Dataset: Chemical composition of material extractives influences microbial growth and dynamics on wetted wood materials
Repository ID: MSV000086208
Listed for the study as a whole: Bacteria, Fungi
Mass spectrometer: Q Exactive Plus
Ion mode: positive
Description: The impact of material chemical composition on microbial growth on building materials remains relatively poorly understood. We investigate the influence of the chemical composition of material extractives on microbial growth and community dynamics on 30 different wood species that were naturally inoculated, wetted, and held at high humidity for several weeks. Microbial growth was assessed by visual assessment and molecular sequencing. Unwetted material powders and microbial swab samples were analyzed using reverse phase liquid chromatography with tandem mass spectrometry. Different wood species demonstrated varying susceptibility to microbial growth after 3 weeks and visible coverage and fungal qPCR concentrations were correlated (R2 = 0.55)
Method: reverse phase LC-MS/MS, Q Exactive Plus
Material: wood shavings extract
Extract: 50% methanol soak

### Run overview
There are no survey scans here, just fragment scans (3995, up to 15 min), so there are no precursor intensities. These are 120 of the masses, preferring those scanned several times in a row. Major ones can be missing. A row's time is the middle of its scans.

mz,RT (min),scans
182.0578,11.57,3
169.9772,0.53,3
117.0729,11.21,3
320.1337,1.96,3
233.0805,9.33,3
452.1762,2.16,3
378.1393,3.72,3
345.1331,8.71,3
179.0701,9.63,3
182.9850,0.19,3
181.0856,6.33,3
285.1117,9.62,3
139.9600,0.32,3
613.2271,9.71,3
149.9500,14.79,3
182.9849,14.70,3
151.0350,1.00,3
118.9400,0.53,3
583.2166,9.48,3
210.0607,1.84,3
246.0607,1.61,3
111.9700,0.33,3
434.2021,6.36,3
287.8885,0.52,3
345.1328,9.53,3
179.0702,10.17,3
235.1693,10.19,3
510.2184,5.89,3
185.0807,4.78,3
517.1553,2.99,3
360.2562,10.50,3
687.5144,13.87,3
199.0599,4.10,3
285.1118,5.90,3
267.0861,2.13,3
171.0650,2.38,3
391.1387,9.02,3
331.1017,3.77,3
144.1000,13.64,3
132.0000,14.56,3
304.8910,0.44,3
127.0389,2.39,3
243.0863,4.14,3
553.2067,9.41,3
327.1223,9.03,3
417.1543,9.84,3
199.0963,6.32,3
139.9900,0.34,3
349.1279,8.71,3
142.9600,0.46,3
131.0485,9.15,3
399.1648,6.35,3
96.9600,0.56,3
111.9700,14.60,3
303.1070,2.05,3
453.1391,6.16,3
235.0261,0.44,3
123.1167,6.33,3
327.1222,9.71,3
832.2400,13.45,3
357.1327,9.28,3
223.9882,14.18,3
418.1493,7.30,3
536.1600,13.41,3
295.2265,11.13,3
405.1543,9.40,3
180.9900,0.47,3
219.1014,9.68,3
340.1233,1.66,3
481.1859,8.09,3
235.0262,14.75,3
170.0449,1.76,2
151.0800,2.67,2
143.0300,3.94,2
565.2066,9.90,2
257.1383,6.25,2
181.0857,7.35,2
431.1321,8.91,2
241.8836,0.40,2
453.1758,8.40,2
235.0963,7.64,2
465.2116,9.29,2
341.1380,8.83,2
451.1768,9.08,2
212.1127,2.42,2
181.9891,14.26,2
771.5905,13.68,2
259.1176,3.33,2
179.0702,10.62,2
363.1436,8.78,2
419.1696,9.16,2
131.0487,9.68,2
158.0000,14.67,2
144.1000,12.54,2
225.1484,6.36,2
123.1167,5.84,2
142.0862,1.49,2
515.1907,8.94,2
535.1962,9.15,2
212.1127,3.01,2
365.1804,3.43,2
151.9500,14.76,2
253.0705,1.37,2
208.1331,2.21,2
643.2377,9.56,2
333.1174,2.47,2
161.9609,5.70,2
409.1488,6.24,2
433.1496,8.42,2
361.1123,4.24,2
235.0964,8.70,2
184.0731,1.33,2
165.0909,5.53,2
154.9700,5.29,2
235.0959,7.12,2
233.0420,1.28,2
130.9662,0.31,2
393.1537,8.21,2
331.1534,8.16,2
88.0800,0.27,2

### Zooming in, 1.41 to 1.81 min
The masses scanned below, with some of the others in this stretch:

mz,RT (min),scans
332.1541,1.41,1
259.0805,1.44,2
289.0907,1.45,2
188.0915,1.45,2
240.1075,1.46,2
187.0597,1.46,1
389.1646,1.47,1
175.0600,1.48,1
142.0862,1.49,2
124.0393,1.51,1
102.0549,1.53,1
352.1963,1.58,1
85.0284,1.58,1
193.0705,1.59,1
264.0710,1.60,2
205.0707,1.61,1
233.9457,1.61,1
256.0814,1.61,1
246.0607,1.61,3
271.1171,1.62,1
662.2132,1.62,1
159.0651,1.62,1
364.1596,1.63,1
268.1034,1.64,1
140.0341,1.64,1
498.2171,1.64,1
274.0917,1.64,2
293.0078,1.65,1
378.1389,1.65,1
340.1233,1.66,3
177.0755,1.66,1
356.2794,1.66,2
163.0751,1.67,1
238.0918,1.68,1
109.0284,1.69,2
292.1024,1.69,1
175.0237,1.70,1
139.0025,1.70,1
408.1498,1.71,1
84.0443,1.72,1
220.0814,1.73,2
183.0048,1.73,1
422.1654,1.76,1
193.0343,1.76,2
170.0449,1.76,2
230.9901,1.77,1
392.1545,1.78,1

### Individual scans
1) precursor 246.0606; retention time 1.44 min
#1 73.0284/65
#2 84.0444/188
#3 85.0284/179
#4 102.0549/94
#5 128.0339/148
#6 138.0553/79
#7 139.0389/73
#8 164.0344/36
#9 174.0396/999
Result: Ion formula C9H12NO7+; adduct and structure open. Confidence 0.99.
Assigned peaks: m/z 73.0284 C3H5O2+; m/z 84.0444 C4H6NO+; m/z 85.0284 C4H5O2+; m/z 102.0549 C4H8NO2+; m/z 128.0339 C5H6NO3+; m/z 138.0553 C7H8NO2+; m/z 139.0389 C7H7O3+; m/z 174.0396 C6H8NO5+

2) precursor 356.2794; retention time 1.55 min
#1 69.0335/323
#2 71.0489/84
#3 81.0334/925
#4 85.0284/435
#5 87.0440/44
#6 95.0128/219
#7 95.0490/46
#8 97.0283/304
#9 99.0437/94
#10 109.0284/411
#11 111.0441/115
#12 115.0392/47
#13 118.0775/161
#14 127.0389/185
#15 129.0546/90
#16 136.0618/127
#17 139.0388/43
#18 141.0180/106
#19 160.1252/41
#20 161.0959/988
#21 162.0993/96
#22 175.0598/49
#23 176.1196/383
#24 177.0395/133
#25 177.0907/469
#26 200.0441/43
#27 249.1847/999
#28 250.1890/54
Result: Tentative composition C20H38NO4+. This scan alone may not settle the call. Confidence 0.76.
Assigned peaks: m/z 69.0335 C4H5O+; m/z 71.0489 C4H7O+; m/z 81.0334 C5H5O+; m/z 85.0284 C4H5O2+; m/z 87.0440 C4H7O2+; m/z 95.0128 C5H3O2+; m/z 95.0490 C6H7O+; m/z 97.0283 C5H5O2+; m/z 99.0437 C5H7O2+; m/z 109.0284 C6H5O2+; m/z 111.0441 C6H7O2+; m/z 115.0392 C5H7O3+; m/z 118.0775 C9H10+•; m/z 127.0389 C6H7O3+; m/z 129.0546 C6H9O3+; m/z 139.0388 C7H7O3+; m/z 141.0180 C6H5O4+; m/z 161.0959 C11H13O+; m/z 176.1196 C12H16O+•; m/z 177.0907 C11H13O2+

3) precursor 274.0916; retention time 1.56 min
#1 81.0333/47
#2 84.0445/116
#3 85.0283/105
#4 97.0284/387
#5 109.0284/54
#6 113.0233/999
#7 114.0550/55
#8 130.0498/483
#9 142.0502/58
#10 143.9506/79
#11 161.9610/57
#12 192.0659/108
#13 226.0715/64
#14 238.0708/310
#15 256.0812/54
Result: Ion formula C11H16NO7+; adduct and structure open. Confidence 0.99.
Assigned peaks: m/z 81.0333 C5H5O+; m/z 84.0445 C4H6NO+; m/z 85.0283 C4H5O2+; m/z 97.0284 C5H5O2+; m/z 109.0284 C6H5O2+; m/z 113.0233 C5H5O3+; m/z 114.0550 C5H8NO2+; m/z 130.0498 C5H8NO3+; m/z 142.0502 C6H8NO3+; m/z 192.0659 C10H10NO3+; m/z 226.0715 C10H12NO5+; m/z 238.0708 C11H12NO5+; m/z 256.0812 C11H14NO6+
Possible structures for C11H17NO8 [M+H-H2O]+ (probability): 0.12 N-Fructosyl pyroglutamate, O=C(O)C1CCC(=O)N1CC1(O)OC(CO)C(O)C1O; 0.07 O=C(O)C1CCC(=O)N1CC1(O)OCC(O)C(O)C1O; 0.04 O=C(CN1C(=O)CCC1C(=O)O)C(O)C(O)C(O)CO; 0.77 none of these

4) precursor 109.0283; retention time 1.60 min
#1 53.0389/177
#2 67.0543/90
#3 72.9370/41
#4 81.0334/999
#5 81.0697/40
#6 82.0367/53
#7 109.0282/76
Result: Ion formula C6H5O2+; adduct and structure open. Confidence 1.00.
Assigned peaks: m/z 53.0389 C4H5+; m/z 81.0334 C5H5O+; m/z 109.0282 C6H5O2+ (precursor)
Possible structures (probability): 0.27 1,4-benzoquinone, O=C1C=CC(=O)C=C1 as [M+H]+; 0.10 5-Hydroxymethyl-2-furancarboxaldehyde, O=Cc1ccc(CO)o1 as [M+H-H2O]+; 0.06 1,2-Benzoquinone, O=C1C=CC=CC1=O as [M+H]+; 0.57 none of these

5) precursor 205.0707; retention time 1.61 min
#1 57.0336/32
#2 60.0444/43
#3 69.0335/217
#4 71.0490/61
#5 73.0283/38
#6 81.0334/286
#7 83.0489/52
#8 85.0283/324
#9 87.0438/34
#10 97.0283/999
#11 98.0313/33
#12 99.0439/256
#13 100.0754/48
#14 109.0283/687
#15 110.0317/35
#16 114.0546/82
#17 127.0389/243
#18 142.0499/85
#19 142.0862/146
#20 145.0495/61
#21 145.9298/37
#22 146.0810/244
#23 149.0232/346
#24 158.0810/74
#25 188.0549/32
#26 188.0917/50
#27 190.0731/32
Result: Ion formula C8H13O6+; adduct and structure open. Confidence 1.00.
Assigned peaks: m/z 69.0335 C4H5O+; m/z 71.0490 C4H7O+; m/z 81.0334 C5H5O+; m/z 83.0489 C5H7O+; m/z 85.0283 C4H5O2+; m/z 97.0283 C5H5O2+; m/z 99.0439 C5H7O2+; m/z 109.0283 C6H5O2+; m/z 127.0389 C6H7O3+; m/z 145.0495 C6H9O4+

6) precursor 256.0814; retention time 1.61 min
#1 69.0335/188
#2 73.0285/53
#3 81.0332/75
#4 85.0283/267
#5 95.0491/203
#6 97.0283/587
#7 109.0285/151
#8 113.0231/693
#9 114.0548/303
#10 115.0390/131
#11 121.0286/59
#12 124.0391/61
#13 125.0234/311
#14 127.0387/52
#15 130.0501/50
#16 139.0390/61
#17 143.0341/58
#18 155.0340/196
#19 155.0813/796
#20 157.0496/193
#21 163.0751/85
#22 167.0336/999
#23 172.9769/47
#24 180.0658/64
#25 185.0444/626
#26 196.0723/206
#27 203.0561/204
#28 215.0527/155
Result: Tentative composition C11H14NO6+. Confidence 0.65.
Assigned peaks: m/z 69.0335 C4H5O+; m/z 73.0285 C3H5O2+; m/z 81.0332 C5H5O+; m/z 85.0283 C4H5O2+; m/z 95.0491 C6H7O+; m/z 97.0283 C5H5O2+; m/z 109.0285 C6H5O2+; m/z 113.0231 C5H5O3+; m/z 114.0548 C5H8NO2+; m/z 115.0390 C5H7O3+; m/z 121.0286 C7H5O2+; m/z 124.0391 C6H6NO2+; m/z 125.0234 C6H5O3+; m/z 127.0387 C6H7O3+; m/z 130.0501 C5H8NO3+; m/z 139.0390 C7H7O3+; m/z 143.0341 C6H7O4+; m/z 155.0340 C7H7O4+; m/z 157.0496 C7H9O4+; m/z 163.0751 C10H11O2+; m/z 167.0336 C8H7O4+; m/z 180.0658 C9H10NO3+; m/z 185.0444 C8H9O5+; m/z 196.0723 C10H12O4+•

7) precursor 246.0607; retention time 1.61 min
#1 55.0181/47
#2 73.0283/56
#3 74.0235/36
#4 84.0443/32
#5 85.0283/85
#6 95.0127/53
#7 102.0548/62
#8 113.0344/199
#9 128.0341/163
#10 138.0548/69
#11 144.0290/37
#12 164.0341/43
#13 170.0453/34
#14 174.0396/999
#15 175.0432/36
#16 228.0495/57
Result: Ion formula C9H12NO7+; adduct and structure open. Confidence 0.99.
Assigned peaks: m/z 55.0181 C3H3O+; m/z 73.0283 C3H5O2+; m/z 85.0283 C4H5O2+; m/z 95.0127 C5H3O2+; m/z 102.0548 C4H8NO2+; m/z 128.0341 C5H6NO3+; m/z 138.0548 C7H8NO2+; m/z 164.0341 C8H6NO3+; m/z 174.0396 C6H8NO5+; m/z 228.0495 C9H10NO6+

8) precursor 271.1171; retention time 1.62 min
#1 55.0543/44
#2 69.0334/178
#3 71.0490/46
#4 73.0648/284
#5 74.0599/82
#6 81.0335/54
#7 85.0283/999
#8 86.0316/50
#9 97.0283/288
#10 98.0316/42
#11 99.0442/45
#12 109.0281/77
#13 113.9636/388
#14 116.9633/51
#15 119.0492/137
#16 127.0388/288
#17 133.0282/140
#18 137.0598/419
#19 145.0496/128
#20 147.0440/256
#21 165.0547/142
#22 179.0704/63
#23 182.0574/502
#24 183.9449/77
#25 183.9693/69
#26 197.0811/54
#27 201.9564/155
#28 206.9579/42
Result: Ion C13H19O6+, likely [M+H]+ of C13H18O6; structure open. Confidence 0.76.
Assigned peaks: m/z 55.0543 C4H7+; m/z 69.0334 C4H5O+; m/z 71.0490 C4H7O+; m/z 73.0648 C4H9O+; m/z 81.0335 C5H5O+; m/z 85.0283 C4H5O2+; m/z 97.0283 C5H5O2+; m/z 99.0442 C5H7O2+; m/z 109.0281 C6H5O2+; m/z 119.0492 C8H7O+; m/z 127.0388 C6H7O3+; m/z 133.0282 C8H5O2+; m/z 137.0598 C8H9O2+; m/z 145.0496 C6H9O4+; m/z 147.0440 C9H7O2+; m/z 165.0547 C9H9O3+; m/z 179.0704 C10H11O3+; m/z 182.0574 C9H10O4+•; m/z 197.0811 C10H13O4+
Possible structures for C13H18O6 [M+H]+ (probability): 0.10 Cc1ccc(OC2OC(CO)C(O)C(O)C2O)cc1; 0.04 3-Methylphenyl hexopyranoside, Cc1cccc(OC2OC(CO)C(O)C(O)C2O)c1; 0.86 none of these

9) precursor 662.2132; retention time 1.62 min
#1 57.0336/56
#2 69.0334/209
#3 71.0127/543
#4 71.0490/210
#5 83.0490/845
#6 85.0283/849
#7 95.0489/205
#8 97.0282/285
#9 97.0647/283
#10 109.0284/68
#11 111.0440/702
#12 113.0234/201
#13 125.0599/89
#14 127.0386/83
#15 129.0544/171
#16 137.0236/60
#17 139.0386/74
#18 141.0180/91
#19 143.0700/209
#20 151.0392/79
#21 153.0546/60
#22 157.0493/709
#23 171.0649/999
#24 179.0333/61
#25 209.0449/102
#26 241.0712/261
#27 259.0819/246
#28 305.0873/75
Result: Ion C24H40NO20+, likely [M+NH4]+ of C24H36O20; structure open. Confidence 0.90.
Assigned peaks: m/z 57.0336 C3H5O+; m/z 69.0334 C4H5O+; m/z 71.0127 C3H3O2+; m/z 71.0490 C4H7O+; m/z 83.0490 C5H7O+; m/z 85.0283 C4H5O2+; m/z 95.0489 C6H7O+; m/z 97.0282 C5H5O2+; m/z 97.0647 C6H9O+; m/z 109.0284 C6H5O2+; m/z 111.0440 C6H7O2+; m/z 113.0234 C5H5O3+; m/z 125.0599 C7H9O2+; m/z 127.0386 C6H7O3+; m/z 129.0544 C6H9O3+; m/z 137.0236 C7H5O3+; m/z 139.0386 C7H7O3+; m/z 141.0180 C6H5O4+; m/z 143.0700 C7H11O3+; m/z 151.0392 C8H7O3+; m/z 153.0546 C8H9O3+; m/z 157.0493 C7H9O4+; m/z 171.0649 C8H11O4+; m/z 179.0333 C9H7O4+; m/z 209.0449 C10H9O5+; m/z 241.0712 C11H13O6+; m/z 259.0819 C11H15O7+; m/z 305.0873 C12H17O9+

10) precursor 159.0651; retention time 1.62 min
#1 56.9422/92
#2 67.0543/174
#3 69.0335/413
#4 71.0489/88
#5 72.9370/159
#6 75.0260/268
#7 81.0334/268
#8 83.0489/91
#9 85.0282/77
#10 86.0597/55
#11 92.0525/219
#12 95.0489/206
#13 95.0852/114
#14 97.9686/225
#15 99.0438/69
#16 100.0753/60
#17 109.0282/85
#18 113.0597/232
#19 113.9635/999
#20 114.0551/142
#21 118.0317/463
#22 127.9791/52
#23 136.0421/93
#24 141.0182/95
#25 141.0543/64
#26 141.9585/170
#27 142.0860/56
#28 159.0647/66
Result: Ion C7H11O4+, likely [M+H]+ of C7H10O4; structure open. Some main peaks are unassigned, so the spectrum may be mixed.

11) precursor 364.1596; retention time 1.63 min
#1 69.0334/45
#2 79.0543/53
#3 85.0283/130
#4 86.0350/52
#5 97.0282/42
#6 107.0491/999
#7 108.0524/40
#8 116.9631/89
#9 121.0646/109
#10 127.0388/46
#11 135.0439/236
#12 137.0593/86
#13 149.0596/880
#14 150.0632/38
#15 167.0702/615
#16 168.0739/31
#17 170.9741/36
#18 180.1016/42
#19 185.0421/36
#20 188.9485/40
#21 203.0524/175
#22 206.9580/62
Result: Ion C15H26NO9+, likely [M+NH4]+ of C15H22O9; structure open. Confidence 0.97.
Assigned peaks: m/z 69.0334 C4H5O+; m/z 79.0543 C6H7+; m/z 85.0283 C4H5O2+; m/z 97.0282 C5H5O2+; m/z 107.0491 C7H7O+; m/z 121.0646 C8H9O+; m/z 127.0388 C6H7O3+; m/z 135.0439 C8H7O2+; m/z 137.0593 C8H9O2+; m/z 149.0596 C9H9O2+; m/z 167.0702 C9H11O3+; m/z 180.1016 C10H14NO2+

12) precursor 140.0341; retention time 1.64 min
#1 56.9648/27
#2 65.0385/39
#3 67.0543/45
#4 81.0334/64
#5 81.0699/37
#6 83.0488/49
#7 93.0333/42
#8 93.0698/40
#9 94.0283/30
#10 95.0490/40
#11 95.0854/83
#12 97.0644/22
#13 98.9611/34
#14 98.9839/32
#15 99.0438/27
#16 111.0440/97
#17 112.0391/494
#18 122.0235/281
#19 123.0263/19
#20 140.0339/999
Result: Ion C6H6NO3+, likely [M+H]+ of C6H5NO3; structure open. Confidence 0.98.
Assigned peaks: m/z 65.0385 C5H5+; m/z 81.0334 C5H5O+; m/z 94.0283 C5H4NO+; m/z 112.0391 C5H6NO2+; m/z 122.0235 C6H4NO2+; m/z 140.0339 C6H6NO3+ (precursor)
Possible structures for C6H5NO3 [M+H]+ (probability): 0.16 5-Hydroxypicolinic acid, O=C(O)c1ccc(O)cn1; 0.03 2-oxo-3H-pyridine-6-carboxylic acid, O=C1CC=CC(C(=O)O)=N1; 0.81 none of these

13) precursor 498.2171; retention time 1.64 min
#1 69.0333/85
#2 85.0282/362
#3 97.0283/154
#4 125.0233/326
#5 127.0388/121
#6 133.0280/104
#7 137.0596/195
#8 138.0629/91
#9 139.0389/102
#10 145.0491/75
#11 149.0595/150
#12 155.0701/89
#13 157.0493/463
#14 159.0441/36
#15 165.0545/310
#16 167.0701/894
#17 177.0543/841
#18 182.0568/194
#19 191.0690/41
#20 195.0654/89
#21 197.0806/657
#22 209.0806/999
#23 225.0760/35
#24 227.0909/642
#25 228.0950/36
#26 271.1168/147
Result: Ion C20H36NO13+, likely [M+NH4]+ of C20H32O13; structure open. Confidence 0.95.
Assigned peaks: m/z 69.0333 C4H5O+; m/z 85.0282 C4H5O2+; m/z 97.0283 C5H5O2+; m/z 125.0233 C6H5O3+; m/z 127.0388 C6H7O3+; m/z 133.0280 C8H5O2+; m/z 137.0596 C8H9O2+; m/z 139.0389 C7H7O3+; m/z 145.0491 C6H9O4+; m/z 149.0595 C9H9O2+; m/z 155.0701 C8H11O3+; m/z 157.0493 C7H9O4+; m/z 165.0545 C9H9O3+; m/z 167.0701 C9H11O3+; m/z 177.0543 C10H9O3+; m/z 182.0568 C9H10O4+•; m/z 191.0690 C11H11O3+; m/z 195.0654 C10H11O4+; m/z 197.0806 C10H13O4+; m/z 209.0806 C11H13O4+; m/z 227.0909 C11H15O5+; m/z 271.1168 C13H19O6+

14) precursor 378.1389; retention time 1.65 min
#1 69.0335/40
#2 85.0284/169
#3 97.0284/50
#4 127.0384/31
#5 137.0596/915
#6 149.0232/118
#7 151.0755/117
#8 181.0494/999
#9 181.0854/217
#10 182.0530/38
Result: Ion C15H24NO10+, likely [M+NH4]+ of C15H20O10; structure open. Confidence 0.98.
Assigned peaks: m/z 69.0335 C4H5O+; m/z 85.0284 C4H5O2+; m/z 97.0284 C5H5O2+; m/z 137.0596 C8H9O2+; m/z 149.0232 C8H5O3+; m/z 151.0755 C9H11O2+; m/z 181.0494 C9H9O4+; m/z 181.0854 C10H13O3+

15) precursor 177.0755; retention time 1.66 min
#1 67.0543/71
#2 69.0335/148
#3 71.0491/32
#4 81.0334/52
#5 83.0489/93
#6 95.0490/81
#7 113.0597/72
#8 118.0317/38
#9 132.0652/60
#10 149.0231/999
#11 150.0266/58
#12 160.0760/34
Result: Ion C7H13O5+, likely [M+H]+ of C7H12O5; structure open. Some main peaks are unassigned, so the spectrum may be mixed.

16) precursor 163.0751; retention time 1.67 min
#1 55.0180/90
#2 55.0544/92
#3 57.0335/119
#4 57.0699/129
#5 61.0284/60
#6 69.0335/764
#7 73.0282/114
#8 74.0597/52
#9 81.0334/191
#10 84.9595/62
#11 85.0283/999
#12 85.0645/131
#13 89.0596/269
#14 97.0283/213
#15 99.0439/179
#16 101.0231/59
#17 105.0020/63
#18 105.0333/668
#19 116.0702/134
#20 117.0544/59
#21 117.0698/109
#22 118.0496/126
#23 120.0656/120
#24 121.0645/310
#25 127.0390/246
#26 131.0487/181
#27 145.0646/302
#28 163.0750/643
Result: Ion formula C10H11O2+; adduct and structure open. Confidence 0.98.
Assigned peaks: m/z 55.0180 C3H3O+; m/z 55.0544 C4H7+; m/z 57.0335 C3H5O+; m/z 61.0284 C2H5O2+; m/z 69.0335 C4H5O+; m/z 73.0282 C3H5O2+; m/z 81.0334 C5H5O+; m/z 85.0283 C4H5O2+; m/z 97.0283 C5H5O2+; m/z 99.0439 C5H7O2+; m/z 105.0333 C7H5O+; m/z 117.0698 C9H9+; m/z 121.0645 C8H9O+; m/z 131.0487 C9H7O+; m/z 145.0646 C10H9O+; m/z 163.0750 C10H11O2+ (precursor)

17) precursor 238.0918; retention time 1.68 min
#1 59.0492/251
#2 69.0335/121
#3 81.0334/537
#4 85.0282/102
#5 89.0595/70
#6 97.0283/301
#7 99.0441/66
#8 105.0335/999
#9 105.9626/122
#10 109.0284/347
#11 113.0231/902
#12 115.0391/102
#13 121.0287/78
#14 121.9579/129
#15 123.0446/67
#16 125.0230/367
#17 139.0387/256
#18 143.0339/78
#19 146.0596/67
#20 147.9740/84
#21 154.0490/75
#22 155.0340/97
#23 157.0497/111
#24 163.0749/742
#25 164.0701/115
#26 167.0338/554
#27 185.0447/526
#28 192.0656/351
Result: Ion C8H16NO7+, likely [M+NH4]+ of C8H12O7; structure open. Confidence 0.93.
Assigned peaks: m/z 59.0492 C3H7O+; m/z 69.0335 C4H5O+; m/z 81.0334 C5H5O+; m/z 85.0282 C4H5O2+; m/z 89.0595 C4H9O2+; m/z 97.0283 C5H5O2+; m/z 99.0441 C5H7O2+; m/z 105.0335 C7H5O+; m/z 109.0284 C6H5O2+; m/z 113.0231 C5H5O3+; m/z 115.0391 C5H7O3+; m/z 121.0287 C7H5O2+; m/z 123.0446 C7H7O2+; m/z 125.0230 C6H5O3+; m/z 139.0387 C7H7O3+; m/z 143.0339 C6H7O4+; m/z 154.0490 C7H8NO3+; m/z 155.0340 C7H7O4+; m/z 157.0497 C7H9O4+; m/z 167.0338 C8H7O4+; m/z 185.0447 C8H9O5+

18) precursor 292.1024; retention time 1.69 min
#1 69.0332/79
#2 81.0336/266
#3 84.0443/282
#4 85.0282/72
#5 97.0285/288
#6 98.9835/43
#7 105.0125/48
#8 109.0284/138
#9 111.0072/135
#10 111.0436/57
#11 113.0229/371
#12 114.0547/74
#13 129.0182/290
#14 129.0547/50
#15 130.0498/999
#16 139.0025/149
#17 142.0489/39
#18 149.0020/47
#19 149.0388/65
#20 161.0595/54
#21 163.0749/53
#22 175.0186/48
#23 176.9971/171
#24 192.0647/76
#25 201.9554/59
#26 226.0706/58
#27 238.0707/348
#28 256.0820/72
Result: Ion formula C11H18NO8+; adduct and structure open. Confidence 0.96.
Assigned peaks: m/z 69.0332 C4H5O+; m/z 81.0336 C5H5O+; m/z 84.0443 C4H6NO+; m/z 85.0282 C4H5O2+; m/z 97.0285 C5H5O2+; m/z 109.0284 C6H5O2+; m/z 111.0072 C5H3O3+; m/z 111.0436 C6H7O2+; m/z 113.0229 C5H5O3+; m/z 114.0547 C5H8NO2+; m/z 129.0182 C5H5O4+; m/z 129.0547 C6H9O3+; m/z 130.0498 C5H8NO3+; m/z 161.0595 C10H9O2+; m/z 163.0749 C10H11O2+; m/z 192.0647 C10H10NO3+; m/z 226.0706 C10H12NO5+; m/z 238.0707 C11H12NO5+; m/z 256.0820 C11H14NO6+

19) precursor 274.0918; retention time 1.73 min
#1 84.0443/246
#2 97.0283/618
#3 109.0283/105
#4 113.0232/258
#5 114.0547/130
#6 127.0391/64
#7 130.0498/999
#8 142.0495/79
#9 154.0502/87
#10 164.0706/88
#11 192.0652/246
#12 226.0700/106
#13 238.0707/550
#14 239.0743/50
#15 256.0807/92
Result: Ion formula C11H16NO7+; adduct and structure open. Confidence 0.99.
Assigned peaks: m/z 84.0443 C4H6NO+; m/z 97.0283 C5H5O2+; m/z 109.0283 C6H5O2+; m/z 113.0232 C5H5O3+; m/z 114.0547 C5H8NO2+; m/z 127.0391 C6H7O3+; m/z 130.0498 C5H8NO3+; m/z 142.0495 C6H8NO3+; m/z 154.0502 C7H8NO3+; m/z 164.0706 C9H10NO2+; m/z 192.0652 C10H10NO3+; m/z 226.0700 C10H12NO5+; m/z 238.0707 C11H12NO5+; m/z 256.0807 C11H14NO6+
Possible structures for C11H17NO8 [M+H-H2O]+ (probability): 0.12 N-Fructosyl pyroglutamate, O=C(O)C1CCC(=O)N1CC1(O)OC(CO)C(O)C1O; 0.07 O=C(O)C1CCC(=O)N1CC1(O)OCC(O)C(O)C1O; 0.04 O=C(CN1C(=O)CCC1C(=O)O)C(O)C(O)C(O)CO; 0.77 none of these

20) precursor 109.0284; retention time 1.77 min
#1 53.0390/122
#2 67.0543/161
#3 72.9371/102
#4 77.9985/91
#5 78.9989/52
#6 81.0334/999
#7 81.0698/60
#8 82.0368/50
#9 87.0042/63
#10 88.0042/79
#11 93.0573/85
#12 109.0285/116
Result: Ion formula C6H5O2+; adduct and structure open. Confidence 0.98.
Assigned peaks: m/z 53.0390 C4H5+; m/z 81.0334 C5H5O+; m/z 109.0285 C6H5O2+ (precursor)
Possible structures (probability): 0.23 1,4-benzoquinone, O=C1C=CC(=O)C=C1 as [M+H]+; 0.18 1,2-Benzoquinone, O=C1C=CC=CC1=O as [M+H]+; 0.10 5-Hydroxymethyl-2-furancarboxaldehyde, O=Cc1ccc(CO)o1 as [M+H-H2O]+; 0.05 Pyrogallol, Oc1cccc(O)c1O as [M+H-H2O]+; 0.03 Hydroxyquinol, Oc1ccc(O)c(O)c1 as [M+H-H2O]+; 0.41 none of these

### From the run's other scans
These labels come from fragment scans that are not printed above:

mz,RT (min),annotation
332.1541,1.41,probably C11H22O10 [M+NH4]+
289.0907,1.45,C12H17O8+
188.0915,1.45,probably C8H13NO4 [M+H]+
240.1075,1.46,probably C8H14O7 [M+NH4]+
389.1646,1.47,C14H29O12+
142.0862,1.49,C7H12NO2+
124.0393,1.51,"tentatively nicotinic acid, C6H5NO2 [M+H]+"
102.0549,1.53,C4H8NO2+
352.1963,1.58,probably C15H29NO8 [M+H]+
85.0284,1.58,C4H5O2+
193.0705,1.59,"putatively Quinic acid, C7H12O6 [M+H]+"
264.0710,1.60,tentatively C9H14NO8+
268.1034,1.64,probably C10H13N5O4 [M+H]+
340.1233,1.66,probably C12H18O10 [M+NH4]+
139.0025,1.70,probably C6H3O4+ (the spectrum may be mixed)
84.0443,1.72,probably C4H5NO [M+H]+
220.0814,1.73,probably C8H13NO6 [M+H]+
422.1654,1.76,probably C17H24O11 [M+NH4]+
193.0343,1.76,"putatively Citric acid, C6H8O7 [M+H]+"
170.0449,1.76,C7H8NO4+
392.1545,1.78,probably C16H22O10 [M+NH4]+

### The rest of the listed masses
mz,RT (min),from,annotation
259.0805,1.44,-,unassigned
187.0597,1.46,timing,probably [M+H-2H2O]+ of the molecule that gives 240.1075 (C8H14O7)
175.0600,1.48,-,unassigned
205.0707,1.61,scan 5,C8H13O6+
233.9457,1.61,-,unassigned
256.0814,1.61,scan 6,tentatively C11H14NO6+
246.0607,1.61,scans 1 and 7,C9H12NO7+
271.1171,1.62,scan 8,probably C13H18O6 [M+H]+
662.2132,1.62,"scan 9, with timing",probably [2M+NH4]+ of the molecule that gives 340.1233 (C12H18O10)
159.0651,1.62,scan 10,probably C7H10O4 [M+H]+ (the spectrum may be mixed)
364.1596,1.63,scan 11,probably C15H22O9 [M+NH4]+
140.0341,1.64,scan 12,probably C6H5NO3 [M+H]+
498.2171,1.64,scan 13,probably C20H32O13 [M+NH4]+
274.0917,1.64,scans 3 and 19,C11H16NO7+
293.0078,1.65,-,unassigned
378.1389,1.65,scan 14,probably C15H20O10 [M+NH4]+
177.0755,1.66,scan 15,probably C7H12O5 [M+H]+ (the spectrum may be mixed)
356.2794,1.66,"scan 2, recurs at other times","tentatively C20H38NO4+ (perhaps background, or a peak's tail)"
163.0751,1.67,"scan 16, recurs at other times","C10H11O2+ (perhaps background, or a peak's tail)"
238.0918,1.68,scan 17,probably C8H12O7 [M+NH4]+
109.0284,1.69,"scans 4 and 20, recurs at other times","C6H5O2+ (perhaps background, or a peak's tail)"
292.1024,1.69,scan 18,C11H18NO8+
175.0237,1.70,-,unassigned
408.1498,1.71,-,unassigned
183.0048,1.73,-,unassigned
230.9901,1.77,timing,probably [M+K]+ of the molecule that gives 193.0343 (putatively Citric acid)

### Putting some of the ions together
- At 1.46 min, 2 masses probably come from one molecule, C8H14O7: 240.1075 [M+NH4]+ and 187.0597 [M+H-2H2O]+.
- At 1.66 min, 2 masses probably come from one molecule, C12H18O10: 340.1233 [M+NH4]+ and 662.2132 [2M+NH4]+.
- At 1.76 min, 2 masses probably come from one molecule, putatively Citric acid (C6H8O7): 193.0343 [M+H]+ and 230.9901 [M+K]+.